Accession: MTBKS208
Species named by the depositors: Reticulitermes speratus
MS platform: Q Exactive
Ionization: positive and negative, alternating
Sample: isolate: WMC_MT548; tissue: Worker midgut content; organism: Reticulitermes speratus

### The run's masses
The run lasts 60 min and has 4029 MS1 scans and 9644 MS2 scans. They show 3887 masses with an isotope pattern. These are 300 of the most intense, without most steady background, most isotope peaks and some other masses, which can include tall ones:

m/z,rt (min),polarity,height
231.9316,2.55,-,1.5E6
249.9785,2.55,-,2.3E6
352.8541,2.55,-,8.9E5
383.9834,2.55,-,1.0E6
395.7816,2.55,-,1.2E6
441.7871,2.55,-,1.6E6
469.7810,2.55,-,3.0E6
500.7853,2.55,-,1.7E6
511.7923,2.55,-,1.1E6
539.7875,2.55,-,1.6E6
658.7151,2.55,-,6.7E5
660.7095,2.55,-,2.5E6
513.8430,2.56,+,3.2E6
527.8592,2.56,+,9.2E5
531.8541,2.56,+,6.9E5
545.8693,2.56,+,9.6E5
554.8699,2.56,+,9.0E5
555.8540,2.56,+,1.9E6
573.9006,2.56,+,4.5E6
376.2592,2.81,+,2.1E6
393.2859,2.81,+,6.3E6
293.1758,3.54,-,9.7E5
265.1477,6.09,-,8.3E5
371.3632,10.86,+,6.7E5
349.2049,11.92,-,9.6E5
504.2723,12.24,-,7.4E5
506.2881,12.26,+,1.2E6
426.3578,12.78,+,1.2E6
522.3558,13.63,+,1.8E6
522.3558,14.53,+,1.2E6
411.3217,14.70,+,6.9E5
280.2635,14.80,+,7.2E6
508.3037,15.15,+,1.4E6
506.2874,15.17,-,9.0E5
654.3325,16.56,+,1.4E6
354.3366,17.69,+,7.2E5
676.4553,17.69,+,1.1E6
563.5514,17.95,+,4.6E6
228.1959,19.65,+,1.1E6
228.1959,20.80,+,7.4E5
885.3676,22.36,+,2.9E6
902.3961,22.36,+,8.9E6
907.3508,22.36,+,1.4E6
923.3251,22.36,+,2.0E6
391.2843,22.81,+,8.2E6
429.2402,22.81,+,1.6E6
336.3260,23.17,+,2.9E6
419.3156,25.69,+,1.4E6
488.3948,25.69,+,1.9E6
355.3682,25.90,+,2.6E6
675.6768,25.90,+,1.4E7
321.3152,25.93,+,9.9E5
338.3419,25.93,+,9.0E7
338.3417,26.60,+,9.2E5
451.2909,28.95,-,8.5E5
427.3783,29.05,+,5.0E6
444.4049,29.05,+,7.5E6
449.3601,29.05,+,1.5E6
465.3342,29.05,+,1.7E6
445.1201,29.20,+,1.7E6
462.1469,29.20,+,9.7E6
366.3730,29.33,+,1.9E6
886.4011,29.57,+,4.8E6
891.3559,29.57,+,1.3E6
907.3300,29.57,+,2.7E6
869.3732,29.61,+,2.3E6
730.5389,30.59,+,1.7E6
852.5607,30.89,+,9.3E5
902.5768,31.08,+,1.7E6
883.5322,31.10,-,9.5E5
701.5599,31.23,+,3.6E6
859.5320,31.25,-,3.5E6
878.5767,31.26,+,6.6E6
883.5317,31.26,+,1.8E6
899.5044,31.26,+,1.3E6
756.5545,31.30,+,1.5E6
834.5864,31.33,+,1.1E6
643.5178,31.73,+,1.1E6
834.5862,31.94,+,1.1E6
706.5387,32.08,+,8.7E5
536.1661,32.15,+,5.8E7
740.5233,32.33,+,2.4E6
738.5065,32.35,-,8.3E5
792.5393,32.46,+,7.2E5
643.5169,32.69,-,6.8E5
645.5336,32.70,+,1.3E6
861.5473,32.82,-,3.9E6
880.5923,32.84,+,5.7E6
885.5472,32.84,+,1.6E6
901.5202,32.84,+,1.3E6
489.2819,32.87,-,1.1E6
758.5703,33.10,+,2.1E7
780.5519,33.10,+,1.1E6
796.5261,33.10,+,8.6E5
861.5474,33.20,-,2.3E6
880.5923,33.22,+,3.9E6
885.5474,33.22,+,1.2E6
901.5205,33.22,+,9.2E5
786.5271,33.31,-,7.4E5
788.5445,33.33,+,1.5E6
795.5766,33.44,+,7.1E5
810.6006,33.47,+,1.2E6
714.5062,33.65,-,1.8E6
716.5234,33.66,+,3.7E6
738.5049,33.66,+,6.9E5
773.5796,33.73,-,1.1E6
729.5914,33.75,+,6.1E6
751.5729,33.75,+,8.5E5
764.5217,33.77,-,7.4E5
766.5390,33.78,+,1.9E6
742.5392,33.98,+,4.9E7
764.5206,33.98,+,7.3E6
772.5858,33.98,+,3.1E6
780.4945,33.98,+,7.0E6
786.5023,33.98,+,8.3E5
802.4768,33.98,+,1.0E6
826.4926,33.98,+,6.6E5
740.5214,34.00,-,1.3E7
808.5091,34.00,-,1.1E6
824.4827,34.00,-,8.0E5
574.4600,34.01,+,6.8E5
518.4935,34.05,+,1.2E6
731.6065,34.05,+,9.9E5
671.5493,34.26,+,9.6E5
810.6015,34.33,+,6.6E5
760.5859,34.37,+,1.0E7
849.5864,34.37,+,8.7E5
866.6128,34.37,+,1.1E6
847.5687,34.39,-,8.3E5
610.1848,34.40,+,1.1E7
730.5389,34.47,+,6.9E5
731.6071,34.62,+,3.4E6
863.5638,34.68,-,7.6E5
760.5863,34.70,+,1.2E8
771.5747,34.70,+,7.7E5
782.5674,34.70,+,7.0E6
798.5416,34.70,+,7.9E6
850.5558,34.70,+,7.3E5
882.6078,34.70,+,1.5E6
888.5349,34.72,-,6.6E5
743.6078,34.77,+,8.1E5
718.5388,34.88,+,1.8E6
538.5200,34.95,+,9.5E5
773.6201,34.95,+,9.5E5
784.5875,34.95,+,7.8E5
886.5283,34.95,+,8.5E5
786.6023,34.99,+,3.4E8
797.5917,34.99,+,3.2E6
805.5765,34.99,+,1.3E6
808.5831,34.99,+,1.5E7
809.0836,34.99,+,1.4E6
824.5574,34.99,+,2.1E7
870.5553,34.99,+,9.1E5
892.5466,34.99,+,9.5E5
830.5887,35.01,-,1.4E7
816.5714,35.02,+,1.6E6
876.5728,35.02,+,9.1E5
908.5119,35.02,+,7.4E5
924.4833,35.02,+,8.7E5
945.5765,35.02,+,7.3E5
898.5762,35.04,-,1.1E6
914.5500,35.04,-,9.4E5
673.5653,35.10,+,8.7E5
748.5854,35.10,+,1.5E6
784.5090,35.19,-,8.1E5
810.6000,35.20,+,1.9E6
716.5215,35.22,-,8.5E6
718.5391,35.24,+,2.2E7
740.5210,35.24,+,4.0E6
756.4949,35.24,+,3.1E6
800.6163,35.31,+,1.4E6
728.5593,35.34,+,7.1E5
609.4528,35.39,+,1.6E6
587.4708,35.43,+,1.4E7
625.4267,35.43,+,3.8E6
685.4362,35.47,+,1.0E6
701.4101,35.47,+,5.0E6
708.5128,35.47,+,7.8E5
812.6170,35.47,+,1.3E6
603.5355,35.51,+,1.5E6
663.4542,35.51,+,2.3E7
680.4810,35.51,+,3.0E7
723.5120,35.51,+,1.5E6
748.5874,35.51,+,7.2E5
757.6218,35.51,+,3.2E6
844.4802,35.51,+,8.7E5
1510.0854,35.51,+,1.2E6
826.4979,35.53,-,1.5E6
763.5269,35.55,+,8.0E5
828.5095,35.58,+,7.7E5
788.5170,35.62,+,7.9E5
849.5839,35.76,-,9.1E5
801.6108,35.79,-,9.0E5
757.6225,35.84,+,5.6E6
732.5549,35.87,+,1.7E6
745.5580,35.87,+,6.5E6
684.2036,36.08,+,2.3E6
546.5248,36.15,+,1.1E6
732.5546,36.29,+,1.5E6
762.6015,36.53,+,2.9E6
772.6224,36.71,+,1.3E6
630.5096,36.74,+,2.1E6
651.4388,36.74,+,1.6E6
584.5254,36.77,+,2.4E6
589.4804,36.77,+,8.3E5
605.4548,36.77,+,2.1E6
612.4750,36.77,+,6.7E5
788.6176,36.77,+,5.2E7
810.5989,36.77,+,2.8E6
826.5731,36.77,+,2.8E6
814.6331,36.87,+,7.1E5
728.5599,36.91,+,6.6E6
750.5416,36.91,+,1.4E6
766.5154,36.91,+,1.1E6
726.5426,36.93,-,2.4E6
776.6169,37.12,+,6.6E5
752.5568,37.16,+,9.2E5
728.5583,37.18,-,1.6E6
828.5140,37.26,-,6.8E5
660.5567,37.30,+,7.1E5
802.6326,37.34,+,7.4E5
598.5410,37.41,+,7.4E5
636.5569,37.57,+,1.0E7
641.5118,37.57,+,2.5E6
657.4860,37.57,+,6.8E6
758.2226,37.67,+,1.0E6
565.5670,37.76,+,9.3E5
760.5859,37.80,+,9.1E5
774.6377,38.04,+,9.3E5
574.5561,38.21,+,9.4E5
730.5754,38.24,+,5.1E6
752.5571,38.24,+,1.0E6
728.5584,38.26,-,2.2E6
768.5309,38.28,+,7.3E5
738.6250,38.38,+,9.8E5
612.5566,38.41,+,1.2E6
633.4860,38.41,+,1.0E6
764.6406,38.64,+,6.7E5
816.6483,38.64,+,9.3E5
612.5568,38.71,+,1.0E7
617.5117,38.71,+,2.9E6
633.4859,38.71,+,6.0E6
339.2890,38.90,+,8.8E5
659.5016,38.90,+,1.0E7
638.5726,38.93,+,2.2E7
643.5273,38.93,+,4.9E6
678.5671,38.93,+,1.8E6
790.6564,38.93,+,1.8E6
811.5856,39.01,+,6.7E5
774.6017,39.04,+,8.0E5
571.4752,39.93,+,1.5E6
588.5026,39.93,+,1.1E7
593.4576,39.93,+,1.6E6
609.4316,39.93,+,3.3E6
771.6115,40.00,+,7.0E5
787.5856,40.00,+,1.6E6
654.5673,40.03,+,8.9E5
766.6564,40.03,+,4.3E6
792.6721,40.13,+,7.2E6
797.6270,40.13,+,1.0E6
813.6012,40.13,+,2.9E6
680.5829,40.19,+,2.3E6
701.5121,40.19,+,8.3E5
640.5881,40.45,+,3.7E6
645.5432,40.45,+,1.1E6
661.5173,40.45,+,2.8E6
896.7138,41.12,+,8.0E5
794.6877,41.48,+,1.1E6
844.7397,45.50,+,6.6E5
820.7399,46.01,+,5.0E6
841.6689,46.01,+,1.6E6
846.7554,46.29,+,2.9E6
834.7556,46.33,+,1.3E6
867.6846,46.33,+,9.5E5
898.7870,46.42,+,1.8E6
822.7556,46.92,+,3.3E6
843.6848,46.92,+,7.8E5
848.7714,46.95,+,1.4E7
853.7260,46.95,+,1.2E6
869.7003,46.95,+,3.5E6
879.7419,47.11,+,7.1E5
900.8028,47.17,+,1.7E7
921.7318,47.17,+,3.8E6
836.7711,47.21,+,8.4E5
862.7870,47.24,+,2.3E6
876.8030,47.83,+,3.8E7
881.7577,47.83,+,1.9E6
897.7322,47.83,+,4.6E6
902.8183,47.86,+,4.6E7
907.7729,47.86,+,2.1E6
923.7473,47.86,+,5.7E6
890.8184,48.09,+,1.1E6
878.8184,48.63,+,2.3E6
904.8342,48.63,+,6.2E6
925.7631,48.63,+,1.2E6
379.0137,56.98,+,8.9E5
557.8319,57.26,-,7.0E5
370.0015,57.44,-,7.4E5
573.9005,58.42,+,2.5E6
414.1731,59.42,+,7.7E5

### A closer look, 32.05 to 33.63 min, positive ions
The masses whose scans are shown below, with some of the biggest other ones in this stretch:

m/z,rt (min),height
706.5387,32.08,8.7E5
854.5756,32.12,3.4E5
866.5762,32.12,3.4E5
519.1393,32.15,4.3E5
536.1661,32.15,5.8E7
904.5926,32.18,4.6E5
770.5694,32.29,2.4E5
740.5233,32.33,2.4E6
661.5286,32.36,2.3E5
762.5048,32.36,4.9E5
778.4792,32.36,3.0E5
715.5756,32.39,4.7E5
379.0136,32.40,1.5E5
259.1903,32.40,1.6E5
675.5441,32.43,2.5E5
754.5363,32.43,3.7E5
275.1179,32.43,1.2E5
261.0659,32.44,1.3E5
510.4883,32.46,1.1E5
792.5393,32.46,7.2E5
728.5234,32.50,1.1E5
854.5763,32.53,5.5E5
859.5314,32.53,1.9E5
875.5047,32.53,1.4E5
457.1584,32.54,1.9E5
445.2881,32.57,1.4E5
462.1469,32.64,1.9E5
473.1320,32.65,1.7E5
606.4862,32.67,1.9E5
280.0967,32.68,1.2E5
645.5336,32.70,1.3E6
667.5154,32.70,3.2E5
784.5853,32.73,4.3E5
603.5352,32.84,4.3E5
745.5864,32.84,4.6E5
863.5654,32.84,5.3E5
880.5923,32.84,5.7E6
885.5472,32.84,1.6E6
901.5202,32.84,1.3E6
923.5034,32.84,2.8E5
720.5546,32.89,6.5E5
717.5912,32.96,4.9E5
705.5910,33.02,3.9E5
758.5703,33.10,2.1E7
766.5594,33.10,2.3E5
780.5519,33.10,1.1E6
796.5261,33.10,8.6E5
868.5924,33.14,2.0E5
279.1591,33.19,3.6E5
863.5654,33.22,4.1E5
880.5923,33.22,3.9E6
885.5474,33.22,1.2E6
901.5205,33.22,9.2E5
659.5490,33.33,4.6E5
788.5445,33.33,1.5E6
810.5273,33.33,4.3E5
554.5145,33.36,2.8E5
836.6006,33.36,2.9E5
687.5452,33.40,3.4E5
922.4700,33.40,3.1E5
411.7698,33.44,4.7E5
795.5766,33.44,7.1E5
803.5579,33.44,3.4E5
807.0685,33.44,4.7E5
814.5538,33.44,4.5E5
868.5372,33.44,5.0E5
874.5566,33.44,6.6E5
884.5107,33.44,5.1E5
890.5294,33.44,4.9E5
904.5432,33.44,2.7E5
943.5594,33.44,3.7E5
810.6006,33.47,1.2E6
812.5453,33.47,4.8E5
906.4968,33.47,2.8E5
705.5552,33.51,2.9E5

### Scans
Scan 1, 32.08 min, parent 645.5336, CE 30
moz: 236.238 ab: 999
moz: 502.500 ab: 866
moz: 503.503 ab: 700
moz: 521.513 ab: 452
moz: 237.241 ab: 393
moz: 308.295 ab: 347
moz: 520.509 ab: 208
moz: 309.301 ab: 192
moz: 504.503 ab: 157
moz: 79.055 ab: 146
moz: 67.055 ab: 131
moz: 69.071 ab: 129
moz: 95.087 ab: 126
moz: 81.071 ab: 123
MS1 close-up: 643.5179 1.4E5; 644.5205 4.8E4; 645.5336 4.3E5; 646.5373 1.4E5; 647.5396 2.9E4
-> Ion formula probably C36H74N2O5P+. Another ion of the same compound would help confirm this. (p = 0.70).
Peaks:
  67.055 C5H7+
  69.071 C5H9+
  79.055 C6H7+
  81.071 C6H9+
  95.087 C7H11+
  236.238 C16H30N+
  308.295 C20H38NO+
  502.500 C34H64NO+
  520.509 C34H66NO2+

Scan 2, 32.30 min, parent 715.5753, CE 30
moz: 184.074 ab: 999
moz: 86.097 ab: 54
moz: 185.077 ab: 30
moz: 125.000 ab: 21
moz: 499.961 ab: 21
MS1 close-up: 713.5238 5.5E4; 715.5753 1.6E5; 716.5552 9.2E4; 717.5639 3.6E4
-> SM 35:2;O2, C40H79N2O6P, [M+H]+; sphingomyelin by its class-specific fragments.
Peaks:
  86.097 C5H12N+
  184.074 C5H15NO4P+

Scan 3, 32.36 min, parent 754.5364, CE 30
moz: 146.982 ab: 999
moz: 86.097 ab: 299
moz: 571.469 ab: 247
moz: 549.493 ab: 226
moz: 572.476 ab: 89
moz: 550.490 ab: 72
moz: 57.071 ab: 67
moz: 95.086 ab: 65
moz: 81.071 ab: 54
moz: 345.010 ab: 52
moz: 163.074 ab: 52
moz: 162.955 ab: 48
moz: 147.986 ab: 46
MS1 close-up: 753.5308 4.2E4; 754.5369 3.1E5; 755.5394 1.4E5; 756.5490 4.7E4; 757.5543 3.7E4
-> Ion formula probably C40H78NNaO8P+. (p = 0.61). Class: Glycerophospholipids.
Peaks:
  57.071 C4H9+
  81.071 C6H9+
  86.097 C5H12N+
  95.086 C7H11+
  146.982 C2H5NaO4P+
  163.074 C8H12NaO2+
  549.493 C38H63NO+•

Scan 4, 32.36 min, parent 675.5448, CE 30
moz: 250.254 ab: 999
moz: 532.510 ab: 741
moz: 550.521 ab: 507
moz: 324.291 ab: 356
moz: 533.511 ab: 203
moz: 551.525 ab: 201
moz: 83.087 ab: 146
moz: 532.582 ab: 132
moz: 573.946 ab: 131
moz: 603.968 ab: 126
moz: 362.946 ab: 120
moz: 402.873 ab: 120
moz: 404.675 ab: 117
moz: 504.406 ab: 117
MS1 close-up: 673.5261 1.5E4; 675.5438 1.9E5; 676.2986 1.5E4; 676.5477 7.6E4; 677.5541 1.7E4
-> Likely inorganic or metal-containing ion. (p = 0.65)

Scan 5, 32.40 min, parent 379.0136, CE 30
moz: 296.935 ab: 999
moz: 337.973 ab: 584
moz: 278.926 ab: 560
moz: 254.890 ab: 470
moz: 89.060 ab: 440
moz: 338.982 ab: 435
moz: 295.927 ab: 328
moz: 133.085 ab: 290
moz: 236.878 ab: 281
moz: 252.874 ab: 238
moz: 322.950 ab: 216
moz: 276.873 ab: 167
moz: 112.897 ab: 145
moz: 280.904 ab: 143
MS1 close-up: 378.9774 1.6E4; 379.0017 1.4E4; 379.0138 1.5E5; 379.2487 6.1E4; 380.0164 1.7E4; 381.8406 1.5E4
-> Likely inorganic or metal-containing ion. (p = 0.80)

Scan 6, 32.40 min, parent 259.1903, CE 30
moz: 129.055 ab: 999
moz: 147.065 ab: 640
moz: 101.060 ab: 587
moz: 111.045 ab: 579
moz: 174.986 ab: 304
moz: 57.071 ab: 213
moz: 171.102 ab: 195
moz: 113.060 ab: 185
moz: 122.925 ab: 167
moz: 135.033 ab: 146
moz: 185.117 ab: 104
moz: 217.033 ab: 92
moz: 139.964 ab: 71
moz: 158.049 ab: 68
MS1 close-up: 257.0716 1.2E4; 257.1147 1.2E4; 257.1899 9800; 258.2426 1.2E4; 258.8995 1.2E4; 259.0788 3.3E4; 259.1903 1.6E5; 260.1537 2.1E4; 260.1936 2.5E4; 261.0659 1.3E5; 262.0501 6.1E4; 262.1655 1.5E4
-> Tentatively dibutyladipate, CCCCOC(=O)CCCCC(=O)OCCCC (C14H26O4, [M+H]+). (p = 0.54). Class: Fatty Acyls.
Candidates for C14H26O4 [M+H]+, with the chance of each:
  dibutyladipate, CCCCOC(=O)CCCCC(=O)OCCCC (0.54)
  Diisobutyl adipate, CC(C)COC(=O)CCCCC(=O)OCC(C)C (0.19)
  not listed (0.27)
Peaks:
  57.071 C4H9+
  101.060 C5H9O2+
  111.045 C6H7O2+
  113.060 C6H9O2+
  129.055 C6H9O3+
  147.065 C6H11O4+
  171.102 C9H15O3+ loss of C5H12O
  185.117 C10H17O3+ loss of C4H10O

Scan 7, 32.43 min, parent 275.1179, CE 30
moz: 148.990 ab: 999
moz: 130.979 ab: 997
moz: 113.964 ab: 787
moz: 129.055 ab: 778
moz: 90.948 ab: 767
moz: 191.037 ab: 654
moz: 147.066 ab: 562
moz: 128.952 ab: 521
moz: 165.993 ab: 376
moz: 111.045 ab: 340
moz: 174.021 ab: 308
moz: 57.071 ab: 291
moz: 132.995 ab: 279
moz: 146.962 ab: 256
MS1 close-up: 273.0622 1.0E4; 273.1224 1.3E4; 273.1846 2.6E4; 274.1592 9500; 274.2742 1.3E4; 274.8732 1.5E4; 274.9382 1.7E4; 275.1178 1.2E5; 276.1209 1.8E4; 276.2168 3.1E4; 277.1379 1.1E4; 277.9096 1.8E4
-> Probably not a sample metabolite as such: iron adduct ion, FeC11H25NO3+. (p = 0.91)

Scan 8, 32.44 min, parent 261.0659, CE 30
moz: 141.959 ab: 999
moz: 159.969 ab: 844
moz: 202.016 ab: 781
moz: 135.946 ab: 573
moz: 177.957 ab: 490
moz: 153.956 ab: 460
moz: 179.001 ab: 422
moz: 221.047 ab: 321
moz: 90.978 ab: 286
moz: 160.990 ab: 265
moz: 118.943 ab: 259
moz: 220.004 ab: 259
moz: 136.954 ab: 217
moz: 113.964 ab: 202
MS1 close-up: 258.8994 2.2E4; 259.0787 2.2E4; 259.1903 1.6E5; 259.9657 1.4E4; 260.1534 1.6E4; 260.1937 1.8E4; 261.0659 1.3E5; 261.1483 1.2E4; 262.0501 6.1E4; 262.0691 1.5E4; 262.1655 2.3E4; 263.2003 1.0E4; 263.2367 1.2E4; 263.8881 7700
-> Probably not a sample metabolite as such: iron adduct ion, FeC9H19NO4+. (p = 0.83)

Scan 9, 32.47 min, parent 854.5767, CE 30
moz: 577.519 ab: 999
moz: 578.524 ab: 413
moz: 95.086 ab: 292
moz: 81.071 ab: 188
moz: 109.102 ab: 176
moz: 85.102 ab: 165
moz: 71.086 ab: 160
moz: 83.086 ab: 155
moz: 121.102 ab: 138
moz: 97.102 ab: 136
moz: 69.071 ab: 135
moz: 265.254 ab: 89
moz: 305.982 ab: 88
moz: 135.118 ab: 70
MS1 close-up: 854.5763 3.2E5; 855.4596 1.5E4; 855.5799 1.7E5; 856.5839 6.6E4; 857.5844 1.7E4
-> Lipid: PI 34:1 (C43H81O13P, [M+NH4]+).
Peaks:
  69.071 C5H9+
  71.086 C5H11+
  81.071 C6H9+
  83.086 C6H11+
  85.102 C6H13+
  95.086 C7H11+
  97.102 C7H13+
  109.102 C8H13+
  121.102 C9H13+
  135.118 C10H15+
  265.254 C18H33O+

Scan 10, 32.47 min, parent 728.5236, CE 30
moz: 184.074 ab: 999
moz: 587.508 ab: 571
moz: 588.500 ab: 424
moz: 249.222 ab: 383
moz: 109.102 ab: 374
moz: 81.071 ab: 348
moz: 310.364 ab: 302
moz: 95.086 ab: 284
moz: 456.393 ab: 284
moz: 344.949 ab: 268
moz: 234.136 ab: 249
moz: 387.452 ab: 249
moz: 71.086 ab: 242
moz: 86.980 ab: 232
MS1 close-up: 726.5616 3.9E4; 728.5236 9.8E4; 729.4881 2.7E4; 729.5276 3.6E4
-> The ion is best explained as C40H75NO8P+.
Peaks:
  71.086 C5H11+
  81.071 C6H9+
  95.086 C7H11+
  109.102 C8H13+
  184.074 C5H15NO4P+
  249.222 C17H29O+
  588.500 C37H66NO4+

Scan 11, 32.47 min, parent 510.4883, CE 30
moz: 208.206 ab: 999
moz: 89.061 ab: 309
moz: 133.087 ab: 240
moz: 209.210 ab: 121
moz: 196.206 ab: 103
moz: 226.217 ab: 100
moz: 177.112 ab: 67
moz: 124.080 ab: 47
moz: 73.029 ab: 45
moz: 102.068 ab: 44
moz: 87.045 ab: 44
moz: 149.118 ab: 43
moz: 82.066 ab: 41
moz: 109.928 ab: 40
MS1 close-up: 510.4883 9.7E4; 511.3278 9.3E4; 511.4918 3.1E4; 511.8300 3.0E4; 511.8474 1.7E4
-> A weak lead: Cer 32:1;O2, C32H63NO3, [M+H]+. (p = 0.69).
Peaks:
  73.029 C3H5O2+
  82.066 C5H8N+
  87.045 C4H7O2+
  149.118 C7H17O3+
  196.206 C13H26N+
  208.206 C14H26N+
  226.217 C14H28NO+

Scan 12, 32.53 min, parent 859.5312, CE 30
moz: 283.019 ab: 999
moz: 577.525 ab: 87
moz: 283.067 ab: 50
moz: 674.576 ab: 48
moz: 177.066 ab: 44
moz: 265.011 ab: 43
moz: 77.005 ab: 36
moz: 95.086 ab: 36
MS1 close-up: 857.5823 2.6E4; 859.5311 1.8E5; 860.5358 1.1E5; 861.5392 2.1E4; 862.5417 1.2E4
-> Appears at about the same time as scan 9, and together they fit one molecule, C43H81O13P, as [M+NH4]+ there and [M+Na]+ here. So this ion is probably C43H81NaO13P+.
Peaks:
  177.066 C5H15NaO3P+
  283.019 C6H13NaO9P+

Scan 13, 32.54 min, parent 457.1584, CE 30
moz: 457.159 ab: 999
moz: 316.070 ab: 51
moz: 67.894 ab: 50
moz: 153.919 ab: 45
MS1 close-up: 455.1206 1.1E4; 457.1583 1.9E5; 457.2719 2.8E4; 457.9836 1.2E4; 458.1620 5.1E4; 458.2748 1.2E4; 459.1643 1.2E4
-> Ion formula probably C21H26N2NaO8+. Another ion of the same compound would help confirm this.

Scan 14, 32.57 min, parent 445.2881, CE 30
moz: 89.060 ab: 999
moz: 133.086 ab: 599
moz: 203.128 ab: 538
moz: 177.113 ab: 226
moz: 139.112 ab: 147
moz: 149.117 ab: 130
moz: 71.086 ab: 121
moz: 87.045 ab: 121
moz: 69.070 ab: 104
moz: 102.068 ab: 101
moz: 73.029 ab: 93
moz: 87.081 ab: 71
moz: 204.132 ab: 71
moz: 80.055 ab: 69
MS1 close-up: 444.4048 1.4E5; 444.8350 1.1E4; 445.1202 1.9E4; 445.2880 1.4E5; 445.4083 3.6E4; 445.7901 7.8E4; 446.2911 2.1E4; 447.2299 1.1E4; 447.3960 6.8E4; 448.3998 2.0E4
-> Unknown. The spectrum may be mixed.

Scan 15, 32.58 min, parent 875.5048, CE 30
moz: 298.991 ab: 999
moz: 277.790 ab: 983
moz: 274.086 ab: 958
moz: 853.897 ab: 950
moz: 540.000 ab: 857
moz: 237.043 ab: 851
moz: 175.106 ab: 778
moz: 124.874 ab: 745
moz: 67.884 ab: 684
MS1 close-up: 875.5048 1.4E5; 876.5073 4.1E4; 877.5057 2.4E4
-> Elutes with scan 9, and the two masses fit one molecule, C43H81O13P, as [M+NH4]+ there and [M+K]+ here. That would make the ion C43H81KO13P+.

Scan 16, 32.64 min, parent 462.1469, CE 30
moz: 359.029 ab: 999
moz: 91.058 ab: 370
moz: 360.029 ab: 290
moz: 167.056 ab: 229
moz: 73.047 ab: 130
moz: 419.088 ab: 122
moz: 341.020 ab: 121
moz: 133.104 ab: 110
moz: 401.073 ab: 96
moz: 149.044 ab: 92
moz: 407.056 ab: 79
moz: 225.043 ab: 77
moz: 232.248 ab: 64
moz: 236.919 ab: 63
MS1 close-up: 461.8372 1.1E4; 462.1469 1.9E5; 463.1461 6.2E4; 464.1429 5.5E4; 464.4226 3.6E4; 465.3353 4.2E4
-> Likely siloxane background ion. (p = 0.95)

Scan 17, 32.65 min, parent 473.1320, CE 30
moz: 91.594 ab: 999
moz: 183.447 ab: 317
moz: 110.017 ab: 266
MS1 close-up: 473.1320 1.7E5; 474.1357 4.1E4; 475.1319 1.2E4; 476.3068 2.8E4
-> Ion formula C21H26KN2O8+; adduct and structure open. Another ion of the same compound would help confirm this. Some main peaks are unassigned, so the spectrum may be mixed.

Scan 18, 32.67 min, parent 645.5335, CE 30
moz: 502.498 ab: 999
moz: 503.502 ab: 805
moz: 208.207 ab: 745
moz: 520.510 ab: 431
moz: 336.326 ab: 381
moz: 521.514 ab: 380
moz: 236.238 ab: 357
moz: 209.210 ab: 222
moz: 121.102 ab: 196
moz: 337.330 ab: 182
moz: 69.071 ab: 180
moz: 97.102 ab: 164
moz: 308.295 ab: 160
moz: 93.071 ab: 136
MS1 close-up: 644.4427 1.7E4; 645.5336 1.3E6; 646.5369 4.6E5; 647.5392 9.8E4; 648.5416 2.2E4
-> Ion formula probably C36H74N2O5P+. (p = 0.53).
Peaks:
  69.071 C5H9+
  93.071 C7H9+
  97.102 C7H13+
  121.102 C9H13+
  208.207 C14H26N+
  236.238 C16H30N+
  308.295 C20H38NO+
  336.326 C22H42NO+
  502.498 C34H64NO+
  520.510 C34H66NO2+

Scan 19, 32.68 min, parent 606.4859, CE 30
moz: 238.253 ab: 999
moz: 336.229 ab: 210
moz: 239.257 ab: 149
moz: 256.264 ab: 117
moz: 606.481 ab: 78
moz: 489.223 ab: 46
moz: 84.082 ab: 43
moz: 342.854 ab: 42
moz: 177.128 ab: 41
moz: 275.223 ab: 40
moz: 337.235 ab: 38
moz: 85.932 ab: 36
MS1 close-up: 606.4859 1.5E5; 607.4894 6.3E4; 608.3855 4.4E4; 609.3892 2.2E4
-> Likely the lipid CerP 33:0;O2 (C33H68NO6P, [M+H]+). (p = 0.76).
Peaks:
  84.082 C5H10N+
  177.128 C12H17O+
  238.253 C16H32N+
  256.264 C16H34NO+
  606.481 C33H69NO6P+ (precursor)

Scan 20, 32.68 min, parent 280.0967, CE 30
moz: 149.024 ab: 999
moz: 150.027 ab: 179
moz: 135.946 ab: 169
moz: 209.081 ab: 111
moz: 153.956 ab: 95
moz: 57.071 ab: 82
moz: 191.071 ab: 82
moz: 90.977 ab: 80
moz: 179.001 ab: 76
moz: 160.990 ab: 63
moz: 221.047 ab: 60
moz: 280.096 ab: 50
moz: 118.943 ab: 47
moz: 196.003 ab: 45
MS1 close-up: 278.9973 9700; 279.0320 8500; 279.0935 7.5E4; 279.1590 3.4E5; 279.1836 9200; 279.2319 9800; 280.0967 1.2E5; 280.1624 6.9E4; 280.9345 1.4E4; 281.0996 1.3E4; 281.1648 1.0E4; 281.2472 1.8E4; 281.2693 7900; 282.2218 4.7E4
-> Tentative formulas, best first: C17H14NO3+ 0.09.

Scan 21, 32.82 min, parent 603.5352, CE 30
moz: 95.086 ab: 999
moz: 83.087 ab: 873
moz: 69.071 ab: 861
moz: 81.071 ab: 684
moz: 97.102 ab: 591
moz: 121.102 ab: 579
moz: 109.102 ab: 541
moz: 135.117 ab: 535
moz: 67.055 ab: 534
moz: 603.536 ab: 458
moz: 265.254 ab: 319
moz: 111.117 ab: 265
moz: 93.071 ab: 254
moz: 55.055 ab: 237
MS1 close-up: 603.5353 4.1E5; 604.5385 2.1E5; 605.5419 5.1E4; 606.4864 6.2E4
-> Ion C39H71O4+, likely [M+H-H2O]+ of C39H72O5; structure open. (p = 0.93). Class: Glycerolipids.
Peaks:
  55.055 C4H7+
  67.055 C5H7+
  69.071 C5H9+
  81.071 C6H9+
  83.087 C6H11+
  93.071 C7H9+
  95.086 C7H11+
  97.102 C7H13+
  109.102 C8H13+
  111.117 C8H15+
  121.102 C9H13+
  135.117 C10H15+
  265.254 C18H33O+
  603.536 C39H71O4+ (precursor)

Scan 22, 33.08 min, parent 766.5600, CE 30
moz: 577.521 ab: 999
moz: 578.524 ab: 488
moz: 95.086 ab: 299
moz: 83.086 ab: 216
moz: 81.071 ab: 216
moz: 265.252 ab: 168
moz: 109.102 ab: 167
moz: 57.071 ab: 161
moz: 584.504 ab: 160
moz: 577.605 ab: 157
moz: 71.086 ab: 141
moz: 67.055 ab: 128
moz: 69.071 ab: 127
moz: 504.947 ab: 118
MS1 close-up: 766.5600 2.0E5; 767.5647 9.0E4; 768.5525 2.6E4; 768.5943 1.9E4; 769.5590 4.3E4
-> Level 3: PG 34:1 | C40H77O10P | [M+NH4]+.
Peaks:
  57.071 C4H9+
  67.055 C5H7+
  69.071 C5H9+
  71.086 C5H11+
  81.071 C6H9+
  83.086 C6H11+
  95.086 C7H11+
  109.102 C8H13+
  577.521 C37H69O4+
  584.504 C38H66NO3+

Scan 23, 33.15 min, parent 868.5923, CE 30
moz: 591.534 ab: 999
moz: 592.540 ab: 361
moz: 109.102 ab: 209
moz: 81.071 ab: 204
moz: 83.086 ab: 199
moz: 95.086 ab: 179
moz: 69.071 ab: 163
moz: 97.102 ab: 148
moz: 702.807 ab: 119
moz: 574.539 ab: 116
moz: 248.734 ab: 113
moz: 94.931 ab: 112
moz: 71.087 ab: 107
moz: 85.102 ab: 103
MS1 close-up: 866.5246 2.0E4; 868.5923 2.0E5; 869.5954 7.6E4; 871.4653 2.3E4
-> [M+NH4]+ of PI 35:1, C44H83O13P (rule-based lipid annotation). Only the total of carbons and double bonds is known.
Peaks:
  69.071 C5H9+
  81.071 C6H9+
  83.086 C6H11+
  85.102 C6H13+
  95.086 C7H11+
  97.102 C7H13+
  109.102 C8H13+

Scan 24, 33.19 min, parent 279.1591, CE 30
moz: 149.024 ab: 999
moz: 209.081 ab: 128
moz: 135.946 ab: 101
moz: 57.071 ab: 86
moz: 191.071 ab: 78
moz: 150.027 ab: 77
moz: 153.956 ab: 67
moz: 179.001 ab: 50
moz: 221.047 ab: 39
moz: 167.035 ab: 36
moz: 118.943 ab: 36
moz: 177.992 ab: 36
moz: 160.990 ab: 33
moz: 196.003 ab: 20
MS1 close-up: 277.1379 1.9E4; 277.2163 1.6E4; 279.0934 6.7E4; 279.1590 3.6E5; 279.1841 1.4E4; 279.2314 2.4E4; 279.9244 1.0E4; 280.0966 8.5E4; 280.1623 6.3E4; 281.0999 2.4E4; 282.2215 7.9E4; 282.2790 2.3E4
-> Ion C16H23O4+, likely [M+H]+ of C16H22O4; structure open. (p = 1.00). Class: Benzene and substituted derivatives.
Peaks:
  57.071 C4H9+
  149.024 C8H5O3+
  191.071 C11H11O3+ loss of C5H12O
  209.081 C11H13O4+ loss of C5H10

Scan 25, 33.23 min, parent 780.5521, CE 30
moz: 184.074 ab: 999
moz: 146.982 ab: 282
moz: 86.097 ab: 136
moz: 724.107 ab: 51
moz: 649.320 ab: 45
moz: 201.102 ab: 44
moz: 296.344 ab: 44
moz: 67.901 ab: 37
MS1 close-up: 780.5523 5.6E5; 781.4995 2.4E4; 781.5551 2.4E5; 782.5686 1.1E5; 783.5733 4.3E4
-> Ion formula C42H80NNaO8P+; adduct and structure open. (p = 0.98). Class: Glycerophospholipids. Another ion of the same compound would help confirm this.
Peaks:
  86.097 C5H12N+
  146.982 C2H5NaO4P+

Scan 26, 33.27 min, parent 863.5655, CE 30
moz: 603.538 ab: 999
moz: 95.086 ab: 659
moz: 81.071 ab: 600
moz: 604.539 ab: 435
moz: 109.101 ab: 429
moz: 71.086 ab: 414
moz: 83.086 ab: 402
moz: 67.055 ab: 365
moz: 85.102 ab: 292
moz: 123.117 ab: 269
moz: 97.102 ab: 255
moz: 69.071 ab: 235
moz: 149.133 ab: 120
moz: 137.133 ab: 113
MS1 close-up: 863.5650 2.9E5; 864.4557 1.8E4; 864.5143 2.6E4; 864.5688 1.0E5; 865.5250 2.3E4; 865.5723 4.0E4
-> Ion formula C45H84O13P+; adduct and structure open. (p = 0.95). Class: Glycerophospholipids.
Peaks:
  67.055 C5H7+
  69.071 C5H9+
  71.086 C5H11+
  81.071 C6H9+
  83.086 C6H11+
  85.102 C6H13+
  95.086 C7H11+
  97.102 C7H13+
  109.101 C8H13+
  123.117 C9H15+
  137.133 C10H17+
  149.133 C11H17+

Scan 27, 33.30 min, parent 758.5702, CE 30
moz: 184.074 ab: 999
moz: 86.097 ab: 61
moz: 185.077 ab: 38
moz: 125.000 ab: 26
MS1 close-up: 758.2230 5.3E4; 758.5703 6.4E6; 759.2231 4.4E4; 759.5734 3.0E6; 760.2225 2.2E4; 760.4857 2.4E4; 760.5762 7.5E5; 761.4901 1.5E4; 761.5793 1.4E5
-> Comes out with scan 25, and together they fit one molecule, C42H80NO8P, as [M+Na]+ there and [M+H]+ here. Fragments are those of a phosphatidylcholine. Mass fits PC 34:2, C42H80NO8P, as [M+H]+.
Peaks:
  86.097 C5H12N+
  184.074 C5H15NO4P+

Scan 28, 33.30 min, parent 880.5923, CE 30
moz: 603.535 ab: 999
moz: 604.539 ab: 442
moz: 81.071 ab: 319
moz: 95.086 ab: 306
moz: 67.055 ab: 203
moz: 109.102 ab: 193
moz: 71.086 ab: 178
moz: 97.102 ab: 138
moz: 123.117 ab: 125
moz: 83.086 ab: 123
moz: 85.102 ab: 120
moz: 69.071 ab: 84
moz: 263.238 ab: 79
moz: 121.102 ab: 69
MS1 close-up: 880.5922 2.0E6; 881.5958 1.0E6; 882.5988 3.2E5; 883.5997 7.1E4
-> Comes out with scan 26, and together they fit one molecule, C45H83O13P, as [M+H]+ there and [M+NH4]+ here. Level 3: PI 36:2 | C45H83O13P | [M+NH4]+.
Peaks:
  67.055 C5H7+
  69.071 C5H9+
  71.086 C5H11+
  81.071 C6H9+
  83.086 C6H11+
  85.102 C6H13+
  95.086 C7H11+
  97.102 C7H13+
  109.102 C8H13+
  121.102 C9H13+
  123.117 C9H15+
  263.238 C18H31O+
  603.535 C39H71O4+

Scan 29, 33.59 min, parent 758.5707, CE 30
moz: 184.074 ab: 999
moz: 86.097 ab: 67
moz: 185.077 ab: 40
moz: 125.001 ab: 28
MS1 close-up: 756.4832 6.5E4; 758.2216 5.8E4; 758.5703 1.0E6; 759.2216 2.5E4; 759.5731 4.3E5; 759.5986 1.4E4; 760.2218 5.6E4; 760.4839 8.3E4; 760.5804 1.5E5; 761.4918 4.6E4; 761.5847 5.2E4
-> This mass peaks at the same time as that of scan 25, and the two masses fit one molecule, C42H80NO8P, as [M+Na]+ there and [M+H]+ here. Level 3: PC 34:2 | C42H80NO8P | [M+H]+.
Peaks:
  86.097 C5H12N+
  184.074 C5H15NO4P+

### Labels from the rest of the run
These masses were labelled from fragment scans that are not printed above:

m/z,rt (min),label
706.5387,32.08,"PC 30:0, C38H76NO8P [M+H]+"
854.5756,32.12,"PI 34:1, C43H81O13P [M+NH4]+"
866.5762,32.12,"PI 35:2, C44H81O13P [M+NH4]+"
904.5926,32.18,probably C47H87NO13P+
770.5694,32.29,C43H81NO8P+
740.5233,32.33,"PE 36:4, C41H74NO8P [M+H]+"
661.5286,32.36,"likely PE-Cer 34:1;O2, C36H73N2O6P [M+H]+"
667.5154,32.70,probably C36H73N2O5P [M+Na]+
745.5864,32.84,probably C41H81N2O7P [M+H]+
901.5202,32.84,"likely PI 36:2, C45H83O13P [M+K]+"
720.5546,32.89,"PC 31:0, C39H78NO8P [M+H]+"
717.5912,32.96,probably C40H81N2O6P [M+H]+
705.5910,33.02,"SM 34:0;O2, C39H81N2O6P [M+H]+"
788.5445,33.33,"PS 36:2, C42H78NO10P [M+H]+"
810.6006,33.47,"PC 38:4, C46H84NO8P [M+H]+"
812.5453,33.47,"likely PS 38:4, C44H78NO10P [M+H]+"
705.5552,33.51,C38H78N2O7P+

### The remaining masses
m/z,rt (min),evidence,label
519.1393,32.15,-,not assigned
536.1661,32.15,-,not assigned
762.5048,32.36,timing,probably [M+Na]+ of the molecule that gives 740.5233 (PE 36:4)
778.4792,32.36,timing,probably [M+K]+ of the molecule that gives 740.5233 (PE 36:4)
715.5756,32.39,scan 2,"SM 35:2;O2, C40H79N2O6P [M+H]+"
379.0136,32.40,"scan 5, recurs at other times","probably an inorganic or metal-containing ion (perhaps background, or a peak's tail)"
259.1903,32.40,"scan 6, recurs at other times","tentatively dibutyladipate, C14H26O4 [M+H]+, usually a lab contaminant (perhaps background, or a peak's tail)"
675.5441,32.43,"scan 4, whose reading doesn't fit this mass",not assigned
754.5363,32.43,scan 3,tentatively C40H78NNaO8P+
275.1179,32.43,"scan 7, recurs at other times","probably an iron adduct ion (perhaps background, or a peak's tail)"
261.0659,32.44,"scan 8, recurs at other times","probably an iron adduct ion (perhaps background, or a peak's tail)"
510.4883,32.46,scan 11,"tentatively Cer 32:1;O2, C32H63NO3 [M+H]+"
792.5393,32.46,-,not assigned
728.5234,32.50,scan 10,C40H75NO8P+
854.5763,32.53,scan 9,"PI 34:1, C43H81O13P [M+NH4]+"
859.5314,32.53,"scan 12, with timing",probably [M+Na]+ of the molecule that gives 854.5763 (PI 34:1)
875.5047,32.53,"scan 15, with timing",probably [M+K]+ of the molecule that gives 854.5763 (PI 34:1)
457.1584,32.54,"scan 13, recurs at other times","tentatively C21H26N2NaO8+ (perhaps background, or a peak's tail)"
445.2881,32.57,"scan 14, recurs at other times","not assigned (perhaps background, or a peak's tail)"
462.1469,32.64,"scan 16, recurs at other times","probably a siloxane background ion (perhaps background, or a peak's tail)"
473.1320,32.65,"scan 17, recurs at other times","probably C21H26KN2O8+ (the spectrum may be mixed) (perhaps background, or a peak's tail)"
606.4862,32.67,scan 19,"likely CerP 33:0;O2, C33H68NO6P [M+H]+"
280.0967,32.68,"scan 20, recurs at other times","not assigned (perhaps background, or a peak's tail)"
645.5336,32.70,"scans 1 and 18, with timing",probably [M+H]+ of the molecule that gives 667.5154 (C36H73N2O5P)
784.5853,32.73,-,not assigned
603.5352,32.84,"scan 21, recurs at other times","probably C39H72O5 [M+H-H2O]+ (perhaps background, or a peak's tail)"
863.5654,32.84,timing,probably [M+H]+ of the molecule that gives 901.5202 (likely PI 36:2)
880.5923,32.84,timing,probably [M+NH4]+ of the molecule that gives 901.5202 (likely PI 36:2)
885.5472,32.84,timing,probably [M+Na]+ of the molecule that gives 901.5202 (likely PI 36:2)
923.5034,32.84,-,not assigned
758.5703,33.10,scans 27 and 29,"PC 34:2, C42H80NO8P [M+H]+"
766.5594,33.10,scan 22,"PG 34:1 or its isomer BMP, C40H77O10P [M+NH4]+"
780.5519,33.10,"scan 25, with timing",probably [M+Na]+ of the molecule that gives 758.5703 (PC 34:2)
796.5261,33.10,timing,probably [M+K]+ of the molecule that gives 758.5703 (PC 34:2)
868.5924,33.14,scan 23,"PI 35:1, C44H83O13P [M+NH4]+"
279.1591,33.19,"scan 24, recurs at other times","probably C16H22O4 [M+H]+ (perhaps background, or a peak's tail)"
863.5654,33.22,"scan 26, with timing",probably [M+H]+ of the molecule that gives 880.5923 (PI 36:2)
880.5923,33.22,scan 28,"PI 36:2, C45H83O13P [M+NH4]+"
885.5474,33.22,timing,probably [M+Na]+ of the molecule that gives 880.5923 (PI 36:2)
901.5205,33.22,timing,probably [M+K]+ of the molecule that gives 880.5923 (PI 36:2)
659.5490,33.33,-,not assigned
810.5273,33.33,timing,probably [M+Na]+ of the molecule that gives 788.5445 (PS 36:2)
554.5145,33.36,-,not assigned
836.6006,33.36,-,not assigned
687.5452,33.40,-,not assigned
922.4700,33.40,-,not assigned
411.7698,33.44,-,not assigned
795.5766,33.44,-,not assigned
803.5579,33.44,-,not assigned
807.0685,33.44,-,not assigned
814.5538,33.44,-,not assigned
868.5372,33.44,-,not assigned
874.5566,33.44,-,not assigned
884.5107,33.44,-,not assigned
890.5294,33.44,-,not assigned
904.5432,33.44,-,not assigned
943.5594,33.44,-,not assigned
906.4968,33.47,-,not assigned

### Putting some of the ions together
- At 32.33 min, 3 masses probably come from one molecule, PE 36:4 (C41H74NO8P): 740.5233 [M+H]+, 762.5048 [M+Na]+ and 778.4792 [M+K]+.
- At 32.53 min, 3 masses probably come from one molecule, PI 34:1 (C43H81O13P): 854.5763 [M+NH4]+, 859.5314 [M+Na]+ and 875.5047 [M+K]+.
- At 32.70 min, 2 masses probably come from one molecule, C36H73N2O5P: 667.5154 [M+Na]+ and 645.5336 [M+H]+.
- At 32.84 min, 4 masses probably come from one molecule, likely PI 36:2 (C45H83O13P): 901.5202 [M+K]+, 863.5654 [M+H]+, 885.5472 [M+Na]+ and 880.5923 [M+NH4]+.
- At 33.10 min, 3 masses probably come from one molecule, PC 34:2 (C42H80NO8P): 758.5703 [M+H]+, 780.5519 [M+Na]+ and 796.5261 [M+K]+.
- At 33.22 min, 4 masses probably come from one molecule, PI 36:2 (C45H83O13P): 880.5923 [M+NH4]+, 863.5654 [M+H]+, 885.5474 [M+Na]+ and 901.5205 [M+K]+.
- At 33.33 min, 2 masses probably come from one molecule, PS 36:2 (C42H78NO10P): 788.5445 [M+H]+ and 810.5273 [M+Na]+.